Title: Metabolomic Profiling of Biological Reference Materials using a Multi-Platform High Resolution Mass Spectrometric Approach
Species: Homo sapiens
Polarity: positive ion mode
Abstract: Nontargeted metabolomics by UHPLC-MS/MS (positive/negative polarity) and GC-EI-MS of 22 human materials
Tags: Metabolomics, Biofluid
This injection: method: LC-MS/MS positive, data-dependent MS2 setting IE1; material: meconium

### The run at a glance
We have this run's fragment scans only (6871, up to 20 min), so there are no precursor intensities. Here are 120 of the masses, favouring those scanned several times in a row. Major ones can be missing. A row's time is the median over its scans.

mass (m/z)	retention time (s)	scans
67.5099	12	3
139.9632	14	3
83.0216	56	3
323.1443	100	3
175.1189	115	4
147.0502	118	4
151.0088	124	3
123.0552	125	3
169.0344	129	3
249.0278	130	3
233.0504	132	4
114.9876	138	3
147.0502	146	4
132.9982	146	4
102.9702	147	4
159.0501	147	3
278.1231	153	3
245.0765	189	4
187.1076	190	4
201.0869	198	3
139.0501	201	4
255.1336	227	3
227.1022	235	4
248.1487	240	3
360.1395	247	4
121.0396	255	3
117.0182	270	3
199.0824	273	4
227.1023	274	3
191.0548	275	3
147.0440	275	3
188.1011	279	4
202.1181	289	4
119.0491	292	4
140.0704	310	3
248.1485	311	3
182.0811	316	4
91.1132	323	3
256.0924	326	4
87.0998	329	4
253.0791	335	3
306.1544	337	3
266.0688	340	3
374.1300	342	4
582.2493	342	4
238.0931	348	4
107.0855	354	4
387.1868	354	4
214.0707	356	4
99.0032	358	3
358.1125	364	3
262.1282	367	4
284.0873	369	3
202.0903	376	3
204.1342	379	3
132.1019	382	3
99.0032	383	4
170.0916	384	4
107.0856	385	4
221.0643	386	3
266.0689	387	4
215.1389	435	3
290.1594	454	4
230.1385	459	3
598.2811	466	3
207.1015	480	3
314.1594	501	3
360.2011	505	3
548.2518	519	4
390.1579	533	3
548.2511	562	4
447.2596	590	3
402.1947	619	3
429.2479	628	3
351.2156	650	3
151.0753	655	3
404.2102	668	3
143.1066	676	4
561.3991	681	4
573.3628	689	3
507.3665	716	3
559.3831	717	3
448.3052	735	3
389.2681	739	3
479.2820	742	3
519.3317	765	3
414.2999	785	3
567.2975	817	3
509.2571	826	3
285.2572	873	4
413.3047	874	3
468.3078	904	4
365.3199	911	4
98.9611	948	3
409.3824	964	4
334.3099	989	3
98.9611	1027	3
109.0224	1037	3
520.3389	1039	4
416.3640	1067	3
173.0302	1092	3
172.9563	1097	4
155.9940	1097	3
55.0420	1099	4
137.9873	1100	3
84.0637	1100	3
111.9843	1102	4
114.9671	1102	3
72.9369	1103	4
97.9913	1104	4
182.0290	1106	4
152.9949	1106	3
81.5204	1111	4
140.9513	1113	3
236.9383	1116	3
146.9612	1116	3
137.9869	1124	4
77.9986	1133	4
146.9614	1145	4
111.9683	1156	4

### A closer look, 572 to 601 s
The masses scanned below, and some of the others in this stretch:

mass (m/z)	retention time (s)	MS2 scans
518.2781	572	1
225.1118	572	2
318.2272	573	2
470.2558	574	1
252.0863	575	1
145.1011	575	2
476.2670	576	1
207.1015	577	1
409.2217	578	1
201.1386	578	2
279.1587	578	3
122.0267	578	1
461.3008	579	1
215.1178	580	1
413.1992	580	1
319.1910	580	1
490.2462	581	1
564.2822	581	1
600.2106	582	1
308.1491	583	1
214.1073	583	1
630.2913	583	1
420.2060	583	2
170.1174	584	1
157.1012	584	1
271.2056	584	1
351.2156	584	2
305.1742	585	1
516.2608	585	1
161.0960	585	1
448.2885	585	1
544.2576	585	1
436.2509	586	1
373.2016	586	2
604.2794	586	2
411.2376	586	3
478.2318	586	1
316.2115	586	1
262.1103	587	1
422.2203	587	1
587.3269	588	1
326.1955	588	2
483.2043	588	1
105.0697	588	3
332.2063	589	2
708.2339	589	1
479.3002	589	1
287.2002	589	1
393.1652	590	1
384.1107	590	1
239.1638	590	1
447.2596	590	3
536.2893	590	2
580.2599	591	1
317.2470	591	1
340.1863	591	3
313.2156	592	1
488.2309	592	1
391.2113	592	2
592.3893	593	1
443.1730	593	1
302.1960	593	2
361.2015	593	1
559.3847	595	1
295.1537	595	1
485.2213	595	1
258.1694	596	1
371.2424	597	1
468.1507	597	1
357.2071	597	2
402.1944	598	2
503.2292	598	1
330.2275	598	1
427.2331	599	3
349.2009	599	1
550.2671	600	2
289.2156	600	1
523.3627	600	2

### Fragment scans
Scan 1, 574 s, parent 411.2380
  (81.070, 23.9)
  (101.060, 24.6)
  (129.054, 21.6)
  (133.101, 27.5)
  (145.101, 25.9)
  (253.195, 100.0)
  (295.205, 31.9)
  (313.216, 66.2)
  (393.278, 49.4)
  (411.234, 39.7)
Fragments with one fitting formula: 145.101 C11H13+, 133.101 C10H13+, 129.054 C6H9O3+, 101.060 C5H9O2+, 81.070 C6H9+.

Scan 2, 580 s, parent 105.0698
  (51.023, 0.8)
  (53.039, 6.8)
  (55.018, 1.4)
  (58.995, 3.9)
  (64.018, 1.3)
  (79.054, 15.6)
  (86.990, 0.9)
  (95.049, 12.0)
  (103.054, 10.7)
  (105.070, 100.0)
Composition C8H9+; not identified further.

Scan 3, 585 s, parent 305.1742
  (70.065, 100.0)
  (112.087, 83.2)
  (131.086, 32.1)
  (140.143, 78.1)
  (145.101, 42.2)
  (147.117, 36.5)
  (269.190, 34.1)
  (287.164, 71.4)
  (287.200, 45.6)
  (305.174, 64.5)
Precursor loses H2O to 287.164. Fragments with one fitting formula: 147.117 C11H15+, 145.101 C11H13+, 140.143 C9H18N+, 131.086 C10H11+, 112.087 C5H10N3+, 70.065 C4H8N+. Possible markers: 70.065 (proline immonium).

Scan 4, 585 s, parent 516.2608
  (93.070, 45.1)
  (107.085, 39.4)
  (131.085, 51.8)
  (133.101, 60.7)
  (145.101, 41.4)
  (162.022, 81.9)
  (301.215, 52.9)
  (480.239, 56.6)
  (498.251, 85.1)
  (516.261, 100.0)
Precursor loses H2O to 498.251, 2 H2O to 480.239. Fragments with one fitting formula: 145.101 C11H13+, 133.101 C10H13+, 131.085 C10H11+, 107.085 C8H11+, 93.070 C7H9+.

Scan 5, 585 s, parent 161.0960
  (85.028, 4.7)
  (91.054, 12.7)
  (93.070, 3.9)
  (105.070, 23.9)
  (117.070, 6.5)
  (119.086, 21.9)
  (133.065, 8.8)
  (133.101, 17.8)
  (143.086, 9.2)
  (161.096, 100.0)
Composition C11H13O+; not identified further. (p = 1.00).
Peak assignments:
m/z 91.054 C7H7+ loss of C4H6O
m/z 93.070 C7H9+ loss of C4H4O
m/z 105.070 C8H9+ loss of C3H4O
m/z 117.070 C9H9+ loss of C2H4O
m/z 119.086 C9H11+ loss of C2H2O
m/z 133.065 C9H9O+ loss of C2H4
m/z 133.101 C10H13+ loss of CO
m/z 143.086 C11H11+ loss of H2O
m/z 161.096 C11H13O+ precursor

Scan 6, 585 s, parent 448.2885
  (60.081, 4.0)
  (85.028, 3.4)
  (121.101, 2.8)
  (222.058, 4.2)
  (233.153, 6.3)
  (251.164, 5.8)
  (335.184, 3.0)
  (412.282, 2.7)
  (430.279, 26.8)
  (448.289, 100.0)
Precursor loses H2O to 430.279. Fragments with one fitting formula: 121.101 C9H13+, 85.028 C4H5O2+, 60.081 C3H10N+.

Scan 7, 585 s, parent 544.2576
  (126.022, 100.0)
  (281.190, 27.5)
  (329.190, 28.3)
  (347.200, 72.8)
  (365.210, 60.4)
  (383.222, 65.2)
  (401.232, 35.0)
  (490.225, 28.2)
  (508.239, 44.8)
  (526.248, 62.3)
C26H42NO9S+; most likely C26H41NO9S as [M+H]+. No structure assigned. (p = 0.72). Class: Steroids and steroid derivatives.
Peak assignments:
m/z 126.022 C2H8NO3S+
m/z 281.190 C20H25O+
m/z 329.190 C24H25O+
m/z 347.200 C24H27O2+
m/z 365.210 C24H29O3+
m/z 383.222 C24H31O4+
m/z 401.232 C24H33O5+
m/z 490.225 C26H36NO6S+ loss of 3 H2O
m/z 526.248 C26H40NO8S+ loss of H2O

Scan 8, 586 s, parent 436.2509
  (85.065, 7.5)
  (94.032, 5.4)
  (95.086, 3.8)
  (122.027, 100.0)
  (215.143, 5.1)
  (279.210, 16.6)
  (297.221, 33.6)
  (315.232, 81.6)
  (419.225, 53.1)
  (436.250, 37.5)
Composition C24H38NO4S+; not identified further. (p = 1.00). Class: Steroids and steroid derivatives.
Peak assignments:
m/z 85.065 C5H9O+
m/z 94.032 C2H8NOS+
m/z 122.027 C3H8NO2S+
m/z 215.143 C15H19O+
m/z 279.210 C21H27+
m/z 297.221 C21H29O+ loss of C3H9NO3S
m/z 315.232 C21H31O2+ loss of C3H7NO2S
m/z 419.225 C24H35O4S+ loss of NH3
m/z 436.250 C24H38NO4S+ precursor

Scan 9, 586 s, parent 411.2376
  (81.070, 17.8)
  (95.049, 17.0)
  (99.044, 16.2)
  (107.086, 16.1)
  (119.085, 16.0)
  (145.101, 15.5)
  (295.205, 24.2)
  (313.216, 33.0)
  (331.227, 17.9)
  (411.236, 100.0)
Composition C22H35O7+; not identified further. (p = 0.99).
Peak assignments:
m/z 81.070 C6H9+
m/z 95.049 C6H7O+
m/z 99.044 C5H7O2+
m/z 107.086 C8H11+
m/z 119.085 C9H11+
m/z 145.101 C11H13+
m/z 295.205 C21H27O+
m/z 313.216 C21H29O2+
m/z 331.227 C21H31O3+ loss of CH4O4
m/z 411.236 C22H35O7+ precursor

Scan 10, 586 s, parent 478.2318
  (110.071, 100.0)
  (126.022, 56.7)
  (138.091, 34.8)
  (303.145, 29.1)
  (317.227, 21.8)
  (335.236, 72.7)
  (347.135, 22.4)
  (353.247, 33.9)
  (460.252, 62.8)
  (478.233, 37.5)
Fragments with one fitting formula: 138.091 C8H12NO+, 110.071 C5H8N3+. Possible markers: 110.071 (histidine immonium).

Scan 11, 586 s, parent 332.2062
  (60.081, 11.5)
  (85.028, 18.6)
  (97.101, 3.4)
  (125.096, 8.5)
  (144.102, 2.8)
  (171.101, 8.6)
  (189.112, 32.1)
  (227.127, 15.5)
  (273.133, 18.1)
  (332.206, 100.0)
[M+H]+ of CAR 9:1;O2, C16H29NO6 (rule-based lipid annotation). The places of the oxygens and of any double bond are not determined.
Peak assignments:
m/z 60.081 C3H10N+
m/z 85.028 C4H5O2+
m/z 97.101 C7H13+
m/z 125.096 C8H13O+
m/z 144.102 C7H14NO2+ loss of C9H16O4
m/z 171.101 C9H15O3+ loss of C7H15NO3
m/z 189.112 C9H17O4+ loss of C7H13NO2
m/z 227.127 C12H19O4+ loss of C4H11NO2
m/z 273.133 C13H21O6+ loss of C3H9N
m/z 332.206 C16H30NO6+ precursor

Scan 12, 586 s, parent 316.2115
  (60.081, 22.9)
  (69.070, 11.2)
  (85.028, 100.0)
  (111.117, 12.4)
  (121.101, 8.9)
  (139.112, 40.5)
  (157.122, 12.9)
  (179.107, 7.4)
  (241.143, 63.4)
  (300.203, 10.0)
[M+H]+ of CAR 9:1;O, C16H29NO5 (rule-based lipid annotation).
Peak assignments:
m/z 60.081 C3H10N+
m/z 69.070 C5H9+
m/z 85.028 C4H5O2+
m/z 111.117 C8H15+
m/z 121.101 C9H13+ loss of C7H17NO5
m/z 139.112 C9H15O+ loss of C7H15NO4
m/z 157.122 C9H17O2+ loss of C7H13NO3
m/z 241.143 C13H21O4+ loss of C3H9NO

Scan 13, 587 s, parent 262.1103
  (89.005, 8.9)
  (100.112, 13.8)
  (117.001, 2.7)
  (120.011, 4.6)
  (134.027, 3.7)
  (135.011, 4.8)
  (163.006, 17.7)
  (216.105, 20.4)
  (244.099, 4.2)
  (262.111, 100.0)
C11H20NO4S+; most likely C11H19NO4S as [M+H]+. No structure assigned. (p = 0.84). Class: Carboxylic acids and derivatives.
Peak assignments:
m/z 89.005 C3H5OS+ loss of C8H15NO3
m/z 100.112 C6H14N+ loss of C5H6O4S
m/z 117.001 C4H5O2S+ loss of C7H15NO2
m/z 120.011 C3H6NO2S+ loss of C8H14O2
m/z 134.027 C4H8NO2S+ loss of C7H12O2
m/z 135.011 C4H7O3S+ loss of C7H13NO
m/z 163.006 C5H7O4S+ loss of C6H13N
m/z 216.105 C10H18NO2S+ loss of CH2O2
m/z 244.099 C11H18NO3S+ loss of H2O
m/z 262.111 C11H20NO4S+ precursor

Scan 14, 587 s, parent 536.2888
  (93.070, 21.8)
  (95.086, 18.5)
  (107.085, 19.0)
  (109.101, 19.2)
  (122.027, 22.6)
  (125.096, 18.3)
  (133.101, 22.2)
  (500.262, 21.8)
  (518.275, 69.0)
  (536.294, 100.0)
Fragments with one fitting formula: 133.101 C10H13+, 125.096 C8H13O+, 109.101 C8H13+, 107.085 C8H11+, 95.086 C7H11+, 93.070 C7H9+.

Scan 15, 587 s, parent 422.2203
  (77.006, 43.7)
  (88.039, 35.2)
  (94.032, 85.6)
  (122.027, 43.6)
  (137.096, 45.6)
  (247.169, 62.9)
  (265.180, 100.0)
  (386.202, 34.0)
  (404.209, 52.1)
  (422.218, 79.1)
Precursor loses H2O to 404.209. Candidate ion formulas, none certain: C19H36NO7S+ 0.88. Top candidate: [M+H]+ of C19H35NO7S. Assuming C19H36NO7S+: assigned product ions: 404.209 C19H34NO6S+, 265.180 C16H25O3+, 247.169 C16H23O2+, 137.096 C9H13O+, 122.027 C3H8NO2S+, 94.032 C2H8NOS+, 88.039 C3H6NO2+, 77.006 C2H5OS+.

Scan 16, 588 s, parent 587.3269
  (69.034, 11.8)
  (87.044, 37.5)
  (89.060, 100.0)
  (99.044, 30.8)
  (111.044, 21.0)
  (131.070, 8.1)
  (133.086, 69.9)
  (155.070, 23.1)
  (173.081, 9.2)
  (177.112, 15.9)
C26H51O14+; most likely C26H50O14 as [M+H]+. No structure assigned. (p = 0.89).
Peak assignments:
m/z 69.034 C4H5O+
m/z 87.044 C4H7O2+
m/z 89.060 C4H9O2+
m/z 99.044 C5H7O2+
m/z 111.044 C6H7O2+
m/z 131.070 C6H11O3+
m/z 133.086 C6H13O3+
m/z 155.070 C8H11O3+
m/z 173.081 C8H13O4+
m/z 177.112 C8H17O4+
Possible structures for C26H50O14 [M+H]+ (probability):
OCCOCCOCCOCCOCCOC1COC2C(OCCOCCOCCOCCOCCO)COC12 (in silico), p=9%
O=C(CCCCC(=O)OCCOCCOCCOCCOCCO)OCCOCCOCCOCCOCCO (in silico), p=4%
other, p=87%

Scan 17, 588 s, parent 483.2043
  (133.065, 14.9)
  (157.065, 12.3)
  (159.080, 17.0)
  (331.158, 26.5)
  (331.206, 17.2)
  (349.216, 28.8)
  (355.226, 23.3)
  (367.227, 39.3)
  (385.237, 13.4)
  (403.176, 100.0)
No annotation.

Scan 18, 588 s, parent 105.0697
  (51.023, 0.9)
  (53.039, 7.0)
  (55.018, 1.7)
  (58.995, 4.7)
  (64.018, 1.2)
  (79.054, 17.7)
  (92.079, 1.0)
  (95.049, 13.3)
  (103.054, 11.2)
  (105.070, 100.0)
Composition C8H9+; not identified further.

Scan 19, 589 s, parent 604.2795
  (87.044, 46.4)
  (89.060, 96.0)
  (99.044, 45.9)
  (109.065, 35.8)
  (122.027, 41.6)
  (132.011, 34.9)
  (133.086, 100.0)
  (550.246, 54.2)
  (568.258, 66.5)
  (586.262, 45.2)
Precursor loses 2 H2O to 568.258. Fragments with one fitting formula: 133.086 C6H13O3+, 109.065 C7H9O+, 99.044 C5H7O2+, 89.060 C4H9O2+, 87.044 C4H7O2+. Possible markers: 133.086 (polyethylene glycol unit), 89.060 (polyethylene glycol unit).

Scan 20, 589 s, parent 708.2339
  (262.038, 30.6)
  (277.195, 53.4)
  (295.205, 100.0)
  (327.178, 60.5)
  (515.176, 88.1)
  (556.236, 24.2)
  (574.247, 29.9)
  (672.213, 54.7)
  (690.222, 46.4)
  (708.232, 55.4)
Precursor loses 2 H2O to 672.213. Candidate ion formulas, none certain: C42H34N3O8+ 0.75. Top candidate: [M+H]+ of C42H33N3O8. Assuming C42H34N3O8+: peaks explained: 690.222 C42H32N3O7+, 672.213 C42H30N3O6+, 515.176 C36H23N2O2+.

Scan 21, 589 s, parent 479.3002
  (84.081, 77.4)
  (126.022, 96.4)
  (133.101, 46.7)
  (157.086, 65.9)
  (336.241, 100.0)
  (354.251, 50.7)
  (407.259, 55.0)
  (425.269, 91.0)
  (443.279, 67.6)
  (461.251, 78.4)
Precursor loses 2 H2O to 443.279, 3 H2O to 425.269. Fragments with one fitting formula: 157.086 C8H13O3+, 133.101 C10H13+, 84.081 C5H10N+. Possible markers: 84.081 (lysine or pipecolate immonium).

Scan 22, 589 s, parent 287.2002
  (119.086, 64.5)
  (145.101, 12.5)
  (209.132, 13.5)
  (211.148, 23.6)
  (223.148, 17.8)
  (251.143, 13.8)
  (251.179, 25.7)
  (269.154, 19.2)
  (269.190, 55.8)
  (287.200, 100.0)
Composition C19H27O2+; not identified further. (p = 1.00).
Peak assignments:
m/z 119.086 C9H11+ loss of C10H16O2
m/z 145.101 C11H13+ loss of C8H14O2
m/z 209.132 C16H17+
m/z 211.148 C16H19+ loss of C3H8O2
m/z 223.148 C17H19+
m/z 251.179 C19H23+ loss of 2 H2O
m/z 269.190 C19H25O+ loss of H2O
m/z 287.200 C19H27O2+ precursor
Possible structures for C19H26O2 [M+H]+ (probability):
CC12CCC3C(CC=C4CCCCC43C)C1CC(=O)C2=O, p=6%
CC12CCC3C(CC=C4CCCC(=O)C43C)C1CCC2=O, p=4%
other, p=90%

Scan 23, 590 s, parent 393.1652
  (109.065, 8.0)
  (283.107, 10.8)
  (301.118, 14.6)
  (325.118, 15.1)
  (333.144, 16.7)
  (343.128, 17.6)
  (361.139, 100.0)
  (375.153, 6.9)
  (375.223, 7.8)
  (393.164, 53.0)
C19H25N2O7+; most likely C19H24N2O7 as [M+H]+. No structure assigned. (p = 0.85).
Peak assignments:
m/z 109.065 C7H9O+
m/z 283.107 C16H15N2O3+
m/z 301.118 C16H17N2O4+ loss of C3H8O3
m/z 325.118 C18H17N2O4+
m/z 333.144 C17H21N2O5+ loss of C2H4O2
m/z 343.128 C18H19N2O5+
m/z 361.139 C18H21N2O6+ loss of CH4O
m/z 393.164 C19H25N2O7+ precursor

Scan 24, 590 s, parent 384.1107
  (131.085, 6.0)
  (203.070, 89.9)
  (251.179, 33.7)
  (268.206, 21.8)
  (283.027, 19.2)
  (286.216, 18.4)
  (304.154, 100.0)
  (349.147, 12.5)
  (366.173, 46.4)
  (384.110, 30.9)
Precursor loses SO3 to 304.154. Fragments with one fitting formula: 131.085 C10H11+.

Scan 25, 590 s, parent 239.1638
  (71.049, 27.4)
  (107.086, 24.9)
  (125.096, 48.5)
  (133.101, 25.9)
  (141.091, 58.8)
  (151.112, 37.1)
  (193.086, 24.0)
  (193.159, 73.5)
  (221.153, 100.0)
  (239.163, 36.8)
Composition C14H23O3+; not identified further. (p = 1.00).
Peak assignments:
m/z 71.049 C4H7O+ loss of C10H16O2
m/z 107.086 C8H11+ loss of C6H12O3
m/z 125.096 C8H13O+ loss of C6H10O2
m/z 133.101 C10H13+ loss of C4H10O3
m/z 141.091 C8H13O2+ loss of C6H10O
m/z 151.112 C10H15O+ loss of C4H8O2
m/z 193.159 C13H21O+ loss of CH2O2
m/z 221.153 C14H21O2+ loss of H2O
m/z 239.163 C14H23O3+ precursor

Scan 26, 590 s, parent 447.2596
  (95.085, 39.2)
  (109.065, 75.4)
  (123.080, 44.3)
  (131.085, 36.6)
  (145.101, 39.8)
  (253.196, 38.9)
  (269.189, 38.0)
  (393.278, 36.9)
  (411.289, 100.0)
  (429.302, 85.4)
Fragments with one fitting formula: 145.101 C11H13+, 131.085 C10H11+, 123.080 C8H11O+, 109.065 C7H9O+, 95.085 C7H11+.

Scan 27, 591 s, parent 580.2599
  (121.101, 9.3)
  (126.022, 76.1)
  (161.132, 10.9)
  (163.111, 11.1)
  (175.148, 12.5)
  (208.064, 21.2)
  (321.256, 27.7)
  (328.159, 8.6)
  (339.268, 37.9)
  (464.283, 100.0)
Tentatively taurodeoxycholic acid 3-sulfate, CC(CCC(=O)NCCS(=O)(=O)O)C1CCC2C3CCC4CC(OS(=O)(=O)O)CCC4(C)C3CC(O)C12C (C26H45NO9S2, [M+H]+). (p = 0.54). Class: Steroids and steroid derivatives.
Peak assignments:
m/z 121.101 C9H13+
m/z 126.022 C2H8NO3S+
m/z 161.132 C12H17+
m/z 163.111 C11H15O+
m/z 175.148 C13H19+
m/z 208.064 C7H14NO4S+
m/z 328.159 C12H26NO9+
m/z 339.268 C24H35O+
Possible structures for C26H45NO9S2 [M+H]+ (probability):
taurodeoxycholic acid 3-sulfate, CC(CCC(=O)NCCS(=O)(=O)O)C1CCC2C3CCC4CC(OS(=O)(=O)O)CCC4(C)C3CC(O)C12C, p=54%
Taurochenodeoxycholic acid 7-sulfate, CC(CCC(=O)NCCS(=O)(=O)O)C1CCC2C3C(OS(=O)(=O)O)CC4CC(O)CCC4(C)C3CCC12C, p=4%
other, p=42%

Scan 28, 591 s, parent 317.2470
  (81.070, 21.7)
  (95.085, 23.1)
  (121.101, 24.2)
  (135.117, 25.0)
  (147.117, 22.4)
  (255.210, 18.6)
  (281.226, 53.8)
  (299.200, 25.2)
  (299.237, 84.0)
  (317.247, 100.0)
Tentatively pregnenolone, CC(=O)C1CCC2C3CC=C4CC(O)CCC4(C)C3CCC12C or a related isomer (C21H32O2, [M+H]+). (p = 0.63). Class: Steroids and steroid derivatives.
Peak assignments:
m/z 81.070 C6H9+
m/z 95.085 C7H11+
m/z 121.101 C9H13+ loss of C12H20O2
m/z 135.117 C10H15+ loss of C11H18O2
m/z 147.117 C11H15+ loss of C10H18O2
m/z 255.210 C19H27+ loss of C2H6O2
m/z 281.226 C21H29+ loss of 2 H2O
m/z 299.237 C21H31O+ loss of H2O
m/z 317.247 C21H33O2+ precursor
Possible structures for C21H32O2 [M+H]+ (probability):
pregnenolone, CC(=O)C1CCC2C3CC=C4CC(O)CCC4(C)C3CCC12C, p=25%
CC(=O)C1CCC2C3CC=C4CCCC(O)C4(C)C3CCC12C, p=5%
other, p=70%

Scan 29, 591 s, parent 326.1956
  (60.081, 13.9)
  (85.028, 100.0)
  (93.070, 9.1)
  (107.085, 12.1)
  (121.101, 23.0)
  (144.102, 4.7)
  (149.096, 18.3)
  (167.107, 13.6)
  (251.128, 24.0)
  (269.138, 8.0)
Fragments are those of a acylcarnitine. Mass fits CAR 10:3;O, C17H27NO5, as [M+H]+. The places of the oxygens and of any double bond are not determined.
Peak assignments:
m/z 60.081 C3H10N+
m/z 85.028 C4H5O2+
m/z 93.070 C7H9+
m/z 107.085 C8H11+
m/z 121.101 C9H13+
m/z 144.102 C7H14NO2+ loss of C10H14O3
m/z 149.096 C10H13O+ loss of C7H15NO4
m/z 167.107 C10H15O2+ loss of C7H13NO3
m/z 251.128 C14H19O4+ loss of C3H9NO
m/z 269.138 C14H21O5+ loss of C3H7N

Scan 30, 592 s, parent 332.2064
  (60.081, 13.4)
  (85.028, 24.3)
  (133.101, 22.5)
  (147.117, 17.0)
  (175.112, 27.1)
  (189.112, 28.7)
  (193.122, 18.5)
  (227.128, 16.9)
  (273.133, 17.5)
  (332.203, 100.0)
Level 3: CAR 9:1;O2 | C16H29NO6 | [M+H]+.
Peak assignments:
m/z 60.081 C3H10N+
m/z 85.028 C4H5O2+
m/z 133.101 C10H13+
m/z 147.117 C11H15+
m/z 175.112 C12H15O+
m/z 189.112 C9H17O4+ loss of C7H13NO2
m/z 227.128 C12H19O4+ loss of C4H11NO2
m/z 273.133 C13H21O6+ loss of C3H9N
m/z 332.203 C16H30NO6+ precursor

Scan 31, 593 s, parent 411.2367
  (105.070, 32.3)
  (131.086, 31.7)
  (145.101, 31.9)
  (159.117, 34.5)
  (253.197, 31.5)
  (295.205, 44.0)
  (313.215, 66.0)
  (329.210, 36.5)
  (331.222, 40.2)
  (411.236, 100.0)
Fragments with one fitting formula: 159.117 C12H15+, 145.101 C11H13+, 131.086 C10H11+, 105.070 C8H9+.

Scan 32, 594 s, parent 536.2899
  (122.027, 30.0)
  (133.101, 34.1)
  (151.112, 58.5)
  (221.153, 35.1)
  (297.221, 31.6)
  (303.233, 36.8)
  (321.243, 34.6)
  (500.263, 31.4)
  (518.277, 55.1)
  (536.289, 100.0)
Fragments with one fitting formula: 151.112 C10H15O+, 133.101 C10H13+.

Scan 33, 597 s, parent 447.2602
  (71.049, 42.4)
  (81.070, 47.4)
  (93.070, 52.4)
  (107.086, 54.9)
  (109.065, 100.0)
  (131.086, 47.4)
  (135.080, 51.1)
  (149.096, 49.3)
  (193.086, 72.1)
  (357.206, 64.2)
Fragments with one fitting formula: 149.096 C10H13O+, 135.080 C9H11O+, 131.086 C10H11+, 109.065 C7H9O+, 107.086 C8H11+, 93.070 C7H9+, 81.070 C6H9+, 71.049 C4H7O+. Candidate ion formulas, none certain: C23H35N4O5+ 0.35. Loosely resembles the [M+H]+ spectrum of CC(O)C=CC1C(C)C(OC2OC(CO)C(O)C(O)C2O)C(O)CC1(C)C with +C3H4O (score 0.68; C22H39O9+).

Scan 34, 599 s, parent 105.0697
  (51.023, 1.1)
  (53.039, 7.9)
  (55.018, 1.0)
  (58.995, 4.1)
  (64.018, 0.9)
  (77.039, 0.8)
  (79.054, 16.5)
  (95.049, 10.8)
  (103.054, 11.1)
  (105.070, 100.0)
Composition C8H9+; not identified further. Possibly formed in the source.

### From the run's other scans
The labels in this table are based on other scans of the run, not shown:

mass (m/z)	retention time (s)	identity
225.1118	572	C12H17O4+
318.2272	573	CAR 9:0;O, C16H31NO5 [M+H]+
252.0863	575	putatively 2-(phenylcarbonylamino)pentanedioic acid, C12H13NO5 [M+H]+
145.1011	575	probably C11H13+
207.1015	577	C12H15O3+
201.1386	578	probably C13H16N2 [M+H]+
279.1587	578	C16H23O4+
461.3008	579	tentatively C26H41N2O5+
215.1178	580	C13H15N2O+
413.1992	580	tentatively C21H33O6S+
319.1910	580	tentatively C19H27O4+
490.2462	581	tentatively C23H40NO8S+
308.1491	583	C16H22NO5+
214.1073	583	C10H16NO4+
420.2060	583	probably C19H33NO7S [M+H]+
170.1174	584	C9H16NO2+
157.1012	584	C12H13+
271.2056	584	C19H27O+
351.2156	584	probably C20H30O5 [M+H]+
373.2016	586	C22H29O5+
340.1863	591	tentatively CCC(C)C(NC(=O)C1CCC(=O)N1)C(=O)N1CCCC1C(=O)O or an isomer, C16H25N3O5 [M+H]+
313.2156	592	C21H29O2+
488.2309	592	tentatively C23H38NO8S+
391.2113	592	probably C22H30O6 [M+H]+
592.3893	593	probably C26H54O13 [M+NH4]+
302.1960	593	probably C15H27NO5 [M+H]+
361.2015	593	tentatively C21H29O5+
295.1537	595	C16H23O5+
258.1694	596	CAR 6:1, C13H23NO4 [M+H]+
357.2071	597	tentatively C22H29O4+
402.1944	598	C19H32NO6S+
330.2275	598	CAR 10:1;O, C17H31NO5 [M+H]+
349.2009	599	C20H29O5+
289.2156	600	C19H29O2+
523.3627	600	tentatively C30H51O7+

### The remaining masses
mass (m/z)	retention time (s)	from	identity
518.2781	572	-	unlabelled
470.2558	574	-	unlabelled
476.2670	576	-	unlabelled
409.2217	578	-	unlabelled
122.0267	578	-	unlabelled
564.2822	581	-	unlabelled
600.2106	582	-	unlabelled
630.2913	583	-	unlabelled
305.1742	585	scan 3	unlabelled
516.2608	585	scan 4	unlabelled
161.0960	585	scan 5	C11H13O+
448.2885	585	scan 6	unlabelled
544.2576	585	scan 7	probably C26H41NO9S [M+H]+
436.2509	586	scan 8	C24H38NO4S+
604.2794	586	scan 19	unlabelled
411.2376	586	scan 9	C22H35O7+
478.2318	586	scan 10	unlabelled
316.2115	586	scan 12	CAR 9:1;O, C16H29NO5 [M+H]+
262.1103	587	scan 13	probably C11H19NO4S [M+H]+
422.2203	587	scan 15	unlabelled
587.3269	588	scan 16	probably C26H50O14 [M+H]+
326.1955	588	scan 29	CAR 10:3;O, C17H27NO5 [M+H]+
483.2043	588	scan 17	unlabelled
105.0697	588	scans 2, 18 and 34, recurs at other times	probably C8H9+ (perhaps background, or a peak's tail)
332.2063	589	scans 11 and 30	CAR 9:1;O2, C16H29NO6 [M+H]+
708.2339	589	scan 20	unlabelled
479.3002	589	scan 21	unlabelled
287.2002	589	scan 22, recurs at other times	C19H27O2+ (perhaps background, or a peak's tail)
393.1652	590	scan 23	probably C19H24N2O7 [M+H]+
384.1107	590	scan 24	unlabelled
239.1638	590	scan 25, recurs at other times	C14H23O3+ (perhaps background, or a peak's tail)
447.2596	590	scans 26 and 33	unlabelled
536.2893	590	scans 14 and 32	unlabelled
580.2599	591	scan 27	tentatively taurodeoxycholic acid 3-sulfate, C26H45NO9S2 [M+H]+
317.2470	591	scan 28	tentatively pregnenolone or an isomer, C21H32O2 [M+H]+
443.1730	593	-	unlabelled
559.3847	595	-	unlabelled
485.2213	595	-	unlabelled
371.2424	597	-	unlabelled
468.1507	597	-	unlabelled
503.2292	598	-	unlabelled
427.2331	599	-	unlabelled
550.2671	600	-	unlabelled